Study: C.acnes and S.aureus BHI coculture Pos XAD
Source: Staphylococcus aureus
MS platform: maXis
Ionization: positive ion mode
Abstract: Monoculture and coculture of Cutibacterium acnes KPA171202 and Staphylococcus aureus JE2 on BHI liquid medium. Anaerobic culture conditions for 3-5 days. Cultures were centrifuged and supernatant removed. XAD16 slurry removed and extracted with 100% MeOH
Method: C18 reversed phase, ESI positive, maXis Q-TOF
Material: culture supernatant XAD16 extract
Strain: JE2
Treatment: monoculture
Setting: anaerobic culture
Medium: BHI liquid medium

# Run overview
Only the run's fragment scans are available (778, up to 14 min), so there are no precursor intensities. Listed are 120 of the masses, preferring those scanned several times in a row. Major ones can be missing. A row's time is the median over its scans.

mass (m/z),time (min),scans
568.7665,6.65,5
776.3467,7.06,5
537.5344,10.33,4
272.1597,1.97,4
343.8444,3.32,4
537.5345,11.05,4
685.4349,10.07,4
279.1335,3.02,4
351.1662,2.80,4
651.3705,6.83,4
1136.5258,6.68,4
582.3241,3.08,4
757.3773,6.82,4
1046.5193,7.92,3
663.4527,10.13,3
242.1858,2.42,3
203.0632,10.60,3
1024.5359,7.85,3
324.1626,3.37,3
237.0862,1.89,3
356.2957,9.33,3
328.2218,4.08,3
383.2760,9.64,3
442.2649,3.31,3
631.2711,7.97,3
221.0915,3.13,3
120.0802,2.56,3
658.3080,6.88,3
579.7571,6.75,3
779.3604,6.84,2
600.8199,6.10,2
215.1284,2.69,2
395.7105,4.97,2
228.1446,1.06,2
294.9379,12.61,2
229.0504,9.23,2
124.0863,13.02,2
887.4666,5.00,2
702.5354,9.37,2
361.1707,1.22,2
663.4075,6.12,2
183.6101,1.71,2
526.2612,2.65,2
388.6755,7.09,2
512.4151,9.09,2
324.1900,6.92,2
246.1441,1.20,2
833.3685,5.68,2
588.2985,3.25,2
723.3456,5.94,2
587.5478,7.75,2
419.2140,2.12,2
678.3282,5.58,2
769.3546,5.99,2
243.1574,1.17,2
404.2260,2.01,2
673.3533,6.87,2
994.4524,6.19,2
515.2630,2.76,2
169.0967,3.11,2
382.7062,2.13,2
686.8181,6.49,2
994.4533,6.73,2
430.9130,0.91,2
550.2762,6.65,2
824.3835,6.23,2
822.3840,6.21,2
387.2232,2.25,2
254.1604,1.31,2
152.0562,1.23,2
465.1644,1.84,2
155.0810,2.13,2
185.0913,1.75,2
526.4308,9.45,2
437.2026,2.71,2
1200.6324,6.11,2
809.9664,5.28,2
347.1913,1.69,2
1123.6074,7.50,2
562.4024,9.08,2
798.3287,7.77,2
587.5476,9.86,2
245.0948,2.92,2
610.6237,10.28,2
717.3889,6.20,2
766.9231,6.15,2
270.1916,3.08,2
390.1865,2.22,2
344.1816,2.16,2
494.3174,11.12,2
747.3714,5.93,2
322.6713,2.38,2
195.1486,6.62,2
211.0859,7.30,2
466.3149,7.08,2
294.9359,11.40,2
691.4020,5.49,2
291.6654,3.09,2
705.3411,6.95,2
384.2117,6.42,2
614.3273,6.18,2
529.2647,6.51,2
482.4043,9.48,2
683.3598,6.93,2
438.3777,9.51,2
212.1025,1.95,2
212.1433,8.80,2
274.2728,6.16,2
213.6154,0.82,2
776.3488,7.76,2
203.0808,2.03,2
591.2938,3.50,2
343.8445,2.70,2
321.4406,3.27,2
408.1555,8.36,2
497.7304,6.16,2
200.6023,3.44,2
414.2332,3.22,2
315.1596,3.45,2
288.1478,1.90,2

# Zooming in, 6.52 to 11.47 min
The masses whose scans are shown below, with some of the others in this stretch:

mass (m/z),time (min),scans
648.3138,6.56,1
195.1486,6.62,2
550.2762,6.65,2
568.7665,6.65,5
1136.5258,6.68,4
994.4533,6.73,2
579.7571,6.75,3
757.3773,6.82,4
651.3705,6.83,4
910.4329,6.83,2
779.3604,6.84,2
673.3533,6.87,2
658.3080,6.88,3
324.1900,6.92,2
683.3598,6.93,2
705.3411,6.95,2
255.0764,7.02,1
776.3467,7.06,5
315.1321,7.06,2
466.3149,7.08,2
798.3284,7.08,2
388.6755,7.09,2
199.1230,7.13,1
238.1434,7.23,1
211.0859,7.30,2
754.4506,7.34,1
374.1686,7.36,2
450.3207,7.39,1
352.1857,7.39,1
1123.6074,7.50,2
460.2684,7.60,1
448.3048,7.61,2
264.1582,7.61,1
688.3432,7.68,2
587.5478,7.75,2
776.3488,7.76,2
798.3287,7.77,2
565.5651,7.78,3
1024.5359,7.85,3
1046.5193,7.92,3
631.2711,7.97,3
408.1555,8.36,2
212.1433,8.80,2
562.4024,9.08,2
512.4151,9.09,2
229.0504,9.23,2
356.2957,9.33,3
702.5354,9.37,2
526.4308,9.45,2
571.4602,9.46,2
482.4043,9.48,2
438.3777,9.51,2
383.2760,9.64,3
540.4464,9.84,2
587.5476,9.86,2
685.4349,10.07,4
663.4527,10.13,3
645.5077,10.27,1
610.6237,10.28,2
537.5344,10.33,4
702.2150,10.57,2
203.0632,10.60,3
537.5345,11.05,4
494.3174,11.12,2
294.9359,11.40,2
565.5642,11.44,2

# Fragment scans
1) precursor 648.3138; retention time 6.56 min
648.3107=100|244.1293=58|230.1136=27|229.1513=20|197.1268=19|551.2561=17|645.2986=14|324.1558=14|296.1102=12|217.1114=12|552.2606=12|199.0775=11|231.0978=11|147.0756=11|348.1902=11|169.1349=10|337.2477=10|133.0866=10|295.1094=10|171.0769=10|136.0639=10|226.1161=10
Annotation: Best ion formula, uncertain: C31H43N7NaO7+. This ion alone may not settle the call.
Peak formulas, by exact mass:
  136.0639 C7H8N2O+•
  147.0756 C5H11N2O3+
  226.1161 C8H17N3NaO3+
  229.1513 C9H22N2NaO3+
  295.1094 C20H16NaO+
  551.2561 C26H36N6NaO6+ (C5H7NO lost)
  648.3107 precursor

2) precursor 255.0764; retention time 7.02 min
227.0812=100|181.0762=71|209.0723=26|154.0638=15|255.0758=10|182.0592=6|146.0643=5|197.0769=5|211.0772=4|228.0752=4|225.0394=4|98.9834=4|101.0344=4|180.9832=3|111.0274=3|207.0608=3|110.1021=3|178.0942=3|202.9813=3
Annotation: Neutral losses: CO to 227.0812, CH2O2 to 209.0723, C2H2O3 to 181.0762. Formula candidates: C14H11N2O3+, score 0.68. The first would be C14H10N2O3 as [M+H]+. Assuming C14H11N2O3+: peaks explained: 227.0812 C13H11N2O2+, 182.0592 C12H8NO+, 181.0762 C12H9N2+.

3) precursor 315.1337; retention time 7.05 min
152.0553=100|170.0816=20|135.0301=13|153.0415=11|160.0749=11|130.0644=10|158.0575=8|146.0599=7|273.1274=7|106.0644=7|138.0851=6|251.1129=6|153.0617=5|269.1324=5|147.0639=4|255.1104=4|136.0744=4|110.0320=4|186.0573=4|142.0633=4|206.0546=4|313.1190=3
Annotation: Best ion formula, uncertain: C17H19N2O4+. This scan alone may not settle the call. Some main peaks are unassigned, so the spectrum may be mixed.

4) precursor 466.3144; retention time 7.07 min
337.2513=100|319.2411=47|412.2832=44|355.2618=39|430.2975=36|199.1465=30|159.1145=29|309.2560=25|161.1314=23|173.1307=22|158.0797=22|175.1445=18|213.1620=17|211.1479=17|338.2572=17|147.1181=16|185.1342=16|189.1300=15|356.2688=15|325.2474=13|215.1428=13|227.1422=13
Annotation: Tentatively glycohyocholic acid, CC(CCC(=O)NCC(=O)O)C1CCC2C3C(O)C(O)C4CC(O)CCC4(C)C3CCC12C or a related isomer (C26H43NO6, [M+H]+). Likely class: Steroids and steroid derivatives. This scan alone may not settle the call.
Candidates for C26H43NO6 [M+H]+, with the chance of each:
  glycohyocholic acid, CC(CCC(=O)NCC(=O)O)C1CCC2C3C(O)C(O)C4CC(O)CCC4(C)C3CCC12C (15%)
  something else (85%)
Peak formulas, by exact mass:
  161.1314 C12H17+
  211.1479 C16H19+
  215.1428 C15H19O+
  227.1422 C16H19O+
  309.2560 C23H33+
  319.2411 C24H31+
  337.2513 C24H33O+
  355.2618 C24H35O2+
  356.2688 C24H36O2+•
  412.2832 C26H38NO3+ (3 H2O lost)

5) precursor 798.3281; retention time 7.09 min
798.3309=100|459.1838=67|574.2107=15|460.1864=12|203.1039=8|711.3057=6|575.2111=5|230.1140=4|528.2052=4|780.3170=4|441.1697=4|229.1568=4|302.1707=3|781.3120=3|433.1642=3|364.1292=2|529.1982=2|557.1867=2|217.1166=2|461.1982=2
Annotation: C35H49N7NaO13+; most likely C35H49N7O13 as [M+Na]+. No structure assigned. This ion alone may not settle the call.
Peak formulas, by exact mass:
  229.1568 C14H22NaO+
  780.3170 C35H47N7NaO12+ (H2O lost)
  798.3309 precursor

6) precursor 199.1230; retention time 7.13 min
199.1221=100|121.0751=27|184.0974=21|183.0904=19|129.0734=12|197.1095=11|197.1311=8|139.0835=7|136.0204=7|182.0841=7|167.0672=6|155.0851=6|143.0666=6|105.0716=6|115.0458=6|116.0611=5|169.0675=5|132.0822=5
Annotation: C13H15N2+; most likely C13H14N2 as [M+H]+. No structure assigned.

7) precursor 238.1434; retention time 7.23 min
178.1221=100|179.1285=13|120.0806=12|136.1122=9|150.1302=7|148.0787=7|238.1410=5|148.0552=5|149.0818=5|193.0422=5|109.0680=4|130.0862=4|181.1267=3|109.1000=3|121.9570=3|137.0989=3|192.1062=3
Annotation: C13H20NO3+; most likely C13H19NO3 as [M+H]+. No structure assigned. This scan alone may not settle the call.
Peak formulas, by exact mass:
  120.0806 C8H10N+ (C5H10O3 lost)
  136.1122 C9H14N+ (C4H6O3 lost)
  178.1221 C11H16NO+ (C2H4O2 lost)
  238.1410 precursor

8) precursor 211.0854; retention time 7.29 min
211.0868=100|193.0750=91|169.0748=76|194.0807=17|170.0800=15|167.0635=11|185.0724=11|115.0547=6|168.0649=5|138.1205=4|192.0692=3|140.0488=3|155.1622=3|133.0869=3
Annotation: [M+H]+ of C13H10N2O; best candidate, uncertain: 1-acetyl beta carboline, CC(=O)c1nccc2c1[nH]c1ccccc12. This scan alone may not settle the call.
Candidates for C13H10N2O [M+H]+, with the chance of each:
  1-acetyl beta carboline, CC(=O)c1nccc2c1[nH]c1ccccc12 (53%)
  1-(9H-pyrido[3,4-b]indol-3-yl)ethanone, CC(=O)c1cc2c(cn1)[nH]c1ccccc12 (4%)
  something else (43%)
Peak formulas, by exact mass:
  115.0547 C9H7+ (C4H4N2O lost)
  169.0748 C11H9N2+ (C2H2O lost)
  193.0750 C13H9N2+ (H2O lost)
  211.0868 precursor

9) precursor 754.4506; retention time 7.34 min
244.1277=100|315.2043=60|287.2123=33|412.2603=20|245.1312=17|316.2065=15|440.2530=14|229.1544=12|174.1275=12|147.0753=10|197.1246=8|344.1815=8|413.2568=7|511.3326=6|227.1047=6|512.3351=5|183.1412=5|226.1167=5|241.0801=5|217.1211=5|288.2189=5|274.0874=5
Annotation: By mass alone: 174.1275 C12H16N+, 147.0753 C5H11N2O3+.

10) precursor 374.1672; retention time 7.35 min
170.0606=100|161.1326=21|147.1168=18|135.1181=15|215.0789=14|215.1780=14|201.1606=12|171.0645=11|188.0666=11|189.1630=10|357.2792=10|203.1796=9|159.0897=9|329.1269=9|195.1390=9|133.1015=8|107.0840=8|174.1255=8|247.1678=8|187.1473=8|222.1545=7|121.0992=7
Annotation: By mass alone: 161.1326 C12H17+, 147.1168 C11H15+, 133.1015 C10H13+.

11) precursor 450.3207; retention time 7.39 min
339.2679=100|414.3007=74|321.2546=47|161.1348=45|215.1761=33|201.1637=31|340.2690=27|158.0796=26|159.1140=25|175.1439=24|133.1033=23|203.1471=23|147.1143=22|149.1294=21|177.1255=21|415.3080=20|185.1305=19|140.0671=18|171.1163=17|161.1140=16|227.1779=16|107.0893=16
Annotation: Ion formula C26H44NO5+; adduct and structure open. This scan alone may not settle the call. Some main peaks are unassigned, so the spectrum may be mixed.

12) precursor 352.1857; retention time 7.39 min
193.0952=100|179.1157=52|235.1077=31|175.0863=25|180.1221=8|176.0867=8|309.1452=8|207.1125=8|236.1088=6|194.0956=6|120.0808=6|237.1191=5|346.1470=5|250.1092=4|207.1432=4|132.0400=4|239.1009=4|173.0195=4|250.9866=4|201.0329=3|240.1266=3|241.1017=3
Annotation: Best ion formula, uncertain: C17H26N3O5+. This scan alone may not settle the call.
Peak formulas, by exact mass:
  120.0808 C8H10N+
  175.0863 C10H11N2O+ (C7H15NO4 lost)
  180.1221 C7H18NO4+ (C10H8N2O lost)
  207.1125 C11H15N2O2+ (C6H11NO3 lost)
  235.1077 C12H15N2O3+ (C5H11NO2 lost)
  309.1452 C15H21N2O5+ (C2H5N lost)

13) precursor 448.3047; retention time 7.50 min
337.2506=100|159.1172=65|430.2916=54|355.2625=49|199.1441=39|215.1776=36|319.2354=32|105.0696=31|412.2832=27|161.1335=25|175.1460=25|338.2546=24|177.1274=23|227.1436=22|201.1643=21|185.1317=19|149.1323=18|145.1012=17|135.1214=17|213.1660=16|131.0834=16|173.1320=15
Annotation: C26H42NO5+; most likely C26H41NO5 as [M+H]+. No structure assigned.
Peak formulas, by exact mass:
  105.0696 C8H9+
  145.1012 C11H13+
  149.1323 C11H17+
  159.1172 C12H15+
  173.1320 C13H17+
  177.1274 C12H17O+
  185.1317 C14H17+
  201.1643 C15H21+
  227.1436 C16H19O+
  337.2506 C24H33O+
  355.2625 C24H35O2+ (C2H7NO3 lost)
  412.2832 C26H38NO3+ (2 H2O lost)

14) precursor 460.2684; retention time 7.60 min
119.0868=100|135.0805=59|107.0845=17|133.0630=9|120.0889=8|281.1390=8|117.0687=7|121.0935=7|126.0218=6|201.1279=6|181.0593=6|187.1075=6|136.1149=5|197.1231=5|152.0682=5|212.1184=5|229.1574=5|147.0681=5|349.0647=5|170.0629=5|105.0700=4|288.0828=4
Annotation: Ion formula C26H38NO6+; adduct and structure open. This scan alone may not settle the call.

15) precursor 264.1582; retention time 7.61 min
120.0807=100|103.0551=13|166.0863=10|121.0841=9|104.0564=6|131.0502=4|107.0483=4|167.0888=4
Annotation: Tentatively 2-(4-methylpentanoylamino)-3-phenylpropanoic acid, CC(C)CCC(=O)NC(Cc1ccccc1)C(=O)O or a related isomer (C15H21NO3, [M+H]+).
Peak formulas, by exact mass:
  103.0551 C8H7+ (C7H15NO3 lost)
  120.0807 C8H10N+ (C7H12O3 lost)
  166.0863 C9H12NO2+ (C6H10O lost)

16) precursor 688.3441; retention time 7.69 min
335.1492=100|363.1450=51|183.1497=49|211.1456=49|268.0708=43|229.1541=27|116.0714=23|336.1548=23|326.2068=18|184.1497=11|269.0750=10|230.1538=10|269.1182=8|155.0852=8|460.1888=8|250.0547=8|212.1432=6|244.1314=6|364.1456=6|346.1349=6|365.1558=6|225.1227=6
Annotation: By mass alone: 155.0852 C12H11+, 116.0714 C5H10NO2+.

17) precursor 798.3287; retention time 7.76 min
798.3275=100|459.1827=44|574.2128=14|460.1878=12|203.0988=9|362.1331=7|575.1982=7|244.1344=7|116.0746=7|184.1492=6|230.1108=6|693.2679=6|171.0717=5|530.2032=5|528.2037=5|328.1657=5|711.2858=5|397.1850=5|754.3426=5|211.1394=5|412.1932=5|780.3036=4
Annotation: C35H49N7NaO13+; most likely C35H49N7O13 as [M+Na]+. No structure assigned. This ion alone may not settle the call.
Peak formulas, by exact mass:
  211.1394 C6H19N4O4+
  244.1344 C15H18NO2+
  798.3275 precursor

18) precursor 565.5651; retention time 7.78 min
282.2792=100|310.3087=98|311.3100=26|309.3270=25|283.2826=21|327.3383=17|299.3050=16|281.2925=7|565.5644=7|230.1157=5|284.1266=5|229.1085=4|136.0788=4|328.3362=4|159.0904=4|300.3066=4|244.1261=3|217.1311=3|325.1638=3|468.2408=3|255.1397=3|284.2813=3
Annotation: Tentatively N-[2-(hexadecanoylamino)ethyl]octadecanamide, CCCCCCCCCCCCCCCCCC(=O)NCCNC(=O)CCCCCCCCCCCCCCC or a related isomer (C36H72N2O2, [M+H]+).
Candidates for C36H72N2O2 [M+H]+, with the chance of each:
  N-[2-(hexadecanoylamino)ethyl]octadecanamide, CCCCCCCCCCCCCCCCCC(=O)NCCNC(=O)CCCCCCCCCCCCCCC (44%)
  something else (56%)
Peak formulas, by exact mass:
  282.2792 C18H36NO+
  299.3050 C18H39N2O+
  309.3270 C20H41N2+
  310.3087 C20H40NO+
  327.3383 C20H43N2O+
  565.5644 precursor

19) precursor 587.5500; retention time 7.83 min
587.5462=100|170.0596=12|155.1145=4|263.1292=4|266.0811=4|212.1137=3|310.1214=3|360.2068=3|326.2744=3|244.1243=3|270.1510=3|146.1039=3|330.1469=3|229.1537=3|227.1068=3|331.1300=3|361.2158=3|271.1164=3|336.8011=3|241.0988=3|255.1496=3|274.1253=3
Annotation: Best ion formula, uncertain: C36H72N2NaO2+. This ion alone may not settle the call.

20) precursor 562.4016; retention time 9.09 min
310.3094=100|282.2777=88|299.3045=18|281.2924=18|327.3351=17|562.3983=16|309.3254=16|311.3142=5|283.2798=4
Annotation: Best ion formula, uncertain: C33H57NO4P+.
Candidates for C33H53O4P [M+NH4]+, with the chance of each:
  bis(2,4-ditert-butylphenyl) pentyl phosphate, CCCCCOP(=O)(Oc1ccc(C(C)(C)C)cc1C(C)(C)C)Oc1ccc(C(C)(C)C)cc1C(C)(C)C (12%)
  something else (88%)
Peak formulas, by exact mass:
  282.2777 C18H36NO+
  310.3094 C20H40NO+
  562.3983 precursor

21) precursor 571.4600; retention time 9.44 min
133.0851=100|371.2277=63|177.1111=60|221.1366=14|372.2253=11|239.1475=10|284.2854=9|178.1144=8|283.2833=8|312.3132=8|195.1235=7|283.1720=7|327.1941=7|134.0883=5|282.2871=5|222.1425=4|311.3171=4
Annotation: Best ion formula, uncertain: C29H64NO9+. What was isolated is the M+1 isotope of that ion.

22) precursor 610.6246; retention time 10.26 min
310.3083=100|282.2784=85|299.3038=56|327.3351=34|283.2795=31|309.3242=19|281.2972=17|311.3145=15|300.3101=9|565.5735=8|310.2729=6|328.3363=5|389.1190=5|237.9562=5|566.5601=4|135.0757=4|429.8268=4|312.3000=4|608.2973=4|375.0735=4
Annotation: Best ion formula, uncertain: C38H80N3O2+. This ion alone may not settle the call.
Peak formulas, by exact mass:
  282.2784 C18H36NO+
  299.3038 C18H39N2O+
  309.3242 C20H41N2+
  310.2729 C19H36NO2+
  310.3083 C20H40NO+
  327.3351 C20H43N2O+
  566.5601 C35H72N3O2+ (C3H8 lost)

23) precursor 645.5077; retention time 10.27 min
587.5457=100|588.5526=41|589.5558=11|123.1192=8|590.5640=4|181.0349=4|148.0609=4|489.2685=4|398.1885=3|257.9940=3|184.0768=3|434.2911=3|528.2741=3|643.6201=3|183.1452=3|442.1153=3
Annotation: Reads as inorganic or metal-containing ion.

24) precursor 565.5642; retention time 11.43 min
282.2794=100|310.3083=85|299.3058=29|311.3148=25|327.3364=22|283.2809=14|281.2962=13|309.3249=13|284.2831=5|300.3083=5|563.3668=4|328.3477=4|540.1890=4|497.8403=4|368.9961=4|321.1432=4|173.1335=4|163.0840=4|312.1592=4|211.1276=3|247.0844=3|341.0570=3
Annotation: Likely N-[2-(hexadecanoylamino)ethyl]octadecanamide, CCCCCCCCCCCCCCCCCC(=O)NCCNC(=O)CCCCCCCCCCCCCCC or a close isomer (C36H72N2O2, [M+H]+).
Peak formulas, by exact mass:
  281.2962 C18H37N2+
  282.2794 C18H36NO+
  299.3058 C18H39N2O+
  309.3249 C20H41N2+
  310.3083 C20H40NO+
  327.3364 C20H43N2O+

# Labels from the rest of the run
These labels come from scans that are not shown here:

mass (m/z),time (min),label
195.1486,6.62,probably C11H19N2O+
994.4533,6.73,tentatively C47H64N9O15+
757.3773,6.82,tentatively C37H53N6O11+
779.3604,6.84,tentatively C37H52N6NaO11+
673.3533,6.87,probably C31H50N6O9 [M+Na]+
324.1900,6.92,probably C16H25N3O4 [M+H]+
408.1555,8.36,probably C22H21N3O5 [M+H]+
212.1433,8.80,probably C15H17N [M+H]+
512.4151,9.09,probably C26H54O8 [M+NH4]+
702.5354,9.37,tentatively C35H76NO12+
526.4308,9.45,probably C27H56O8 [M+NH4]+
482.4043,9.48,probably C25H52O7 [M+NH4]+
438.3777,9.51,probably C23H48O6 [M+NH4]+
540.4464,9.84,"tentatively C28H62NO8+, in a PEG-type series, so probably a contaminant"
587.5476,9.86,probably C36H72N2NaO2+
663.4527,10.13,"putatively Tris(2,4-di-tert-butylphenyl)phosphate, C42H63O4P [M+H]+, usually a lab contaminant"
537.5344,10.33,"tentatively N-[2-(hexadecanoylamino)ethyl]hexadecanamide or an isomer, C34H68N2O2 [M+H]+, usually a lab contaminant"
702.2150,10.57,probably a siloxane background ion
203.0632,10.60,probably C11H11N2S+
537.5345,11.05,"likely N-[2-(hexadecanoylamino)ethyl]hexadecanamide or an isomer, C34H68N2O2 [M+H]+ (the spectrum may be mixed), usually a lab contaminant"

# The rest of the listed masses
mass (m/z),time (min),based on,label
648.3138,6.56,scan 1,tentatively C31H43N7NaO7+
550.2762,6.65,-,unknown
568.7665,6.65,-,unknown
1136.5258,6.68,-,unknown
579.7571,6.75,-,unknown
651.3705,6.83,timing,probably [M+H]+ of the molecule that gives 673.3533 (C31H50N6O9)
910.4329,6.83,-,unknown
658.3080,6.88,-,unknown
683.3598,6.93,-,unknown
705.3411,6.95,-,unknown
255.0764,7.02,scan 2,unknown
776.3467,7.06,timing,probably [M+H]+ of the molecule that gives 798.3284 (C35H49N7O13)
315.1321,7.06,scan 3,tentatively C17H19N2O4+ (the spectrum may be mixed)
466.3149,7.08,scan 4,"tentatively glycohyocholic acid or an isomer, C26H43NO6 [M+H]+"
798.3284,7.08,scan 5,probably C35H49N7O13 [M+Na]+
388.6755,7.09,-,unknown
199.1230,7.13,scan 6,probably C13H14N2 [M+H]+
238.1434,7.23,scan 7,probably C13H19NO3 [M+H]+
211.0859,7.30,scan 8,"tentatively 1-acetyl beta carboline, C13H10N2O [M+H]+"
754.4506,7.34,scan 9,unknown
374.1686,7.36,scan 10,unknown
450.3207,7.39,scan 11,probably C26H44NO5+ (the spectrum may be mixed)
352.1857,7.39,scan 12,tentatively C17H26N3O5+
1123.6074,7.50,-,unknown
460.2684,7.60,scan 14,probably C26H38NO6+
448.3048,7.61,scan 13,probably C26H41NO5 [M+H]+
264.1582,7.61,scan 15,"tentatively 2-(4-methylpentanoylamino)-3-phenylpropanoic acid or an isomer, C15H21NO3 [M+H]+"
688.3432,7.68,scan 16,unknown
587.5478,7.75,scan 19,tentatively C36H72N2NaO2+
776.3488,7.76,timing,probably [M+H]+ of the molecule that gives 798.3287 (C35H49N7O13)
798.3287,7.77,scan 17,probably C35H49N7O13 [M+Na]+
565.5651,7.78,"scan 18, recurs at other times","tentatively N-[2-(hexadecanoylamino)ethyl]octadecanamide or an isomer, C36H72N2O2 [M+H]+, usually a lab contaminant (perhaps background, or a peak's tail)"
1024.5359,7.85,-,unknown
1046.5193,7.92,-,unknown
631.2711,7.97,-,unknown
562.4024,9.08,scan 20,tentatively C33H57NO4P+
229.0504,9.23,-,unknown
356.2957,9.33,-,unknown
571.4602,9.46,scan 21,perhaps an isotope peak of C29H64NO9+
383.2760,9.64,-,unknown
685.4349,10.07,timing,"probably [M+Na]+ of the molecule that gives 663.4527 (putatively Tris(2,4-di-tert-butylphenyl)phosphate), usually a lab contaminant"
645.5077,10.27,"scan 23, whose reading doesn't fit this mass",unknown
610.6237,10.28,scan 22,tentatively C38H80N3O2+
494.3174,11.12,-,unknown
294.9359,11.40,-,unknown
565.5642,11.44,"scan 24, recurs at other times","likely N-[2-(hexadecanoylamino)ethyl]octadecanamide or an isomer, C36H72N2O2 [M+H]+, usually a lab contaminant (perhaps background, or a peak's tail)"

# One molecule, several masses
- At 6.87 min, 2 masses probably come from one molecule, C31H50N6O9: 673.3533 [M+Na]+ and 651.3705 [M+H]+.
- At 7.08 min, 2 masses probably come from one molecule, C35H49N7O13: 798.3284 [M+Na]+ and 776.3467 [M+H]+.
- At 7.77 min, 2 masses probably come from one molecule, C35H49N7O13: 798.3287 [M+Na]+ and 776.3488 [M+H]+.
- At 10.13 min, 2 masses probably come from one molecule, putatively Tris(2,4-di-tert-butylphenyl)phosphate (C42H63O4P), usually a lab contaminant: 663.4527 [M+H]+ and 685.4349 [M+Na]+.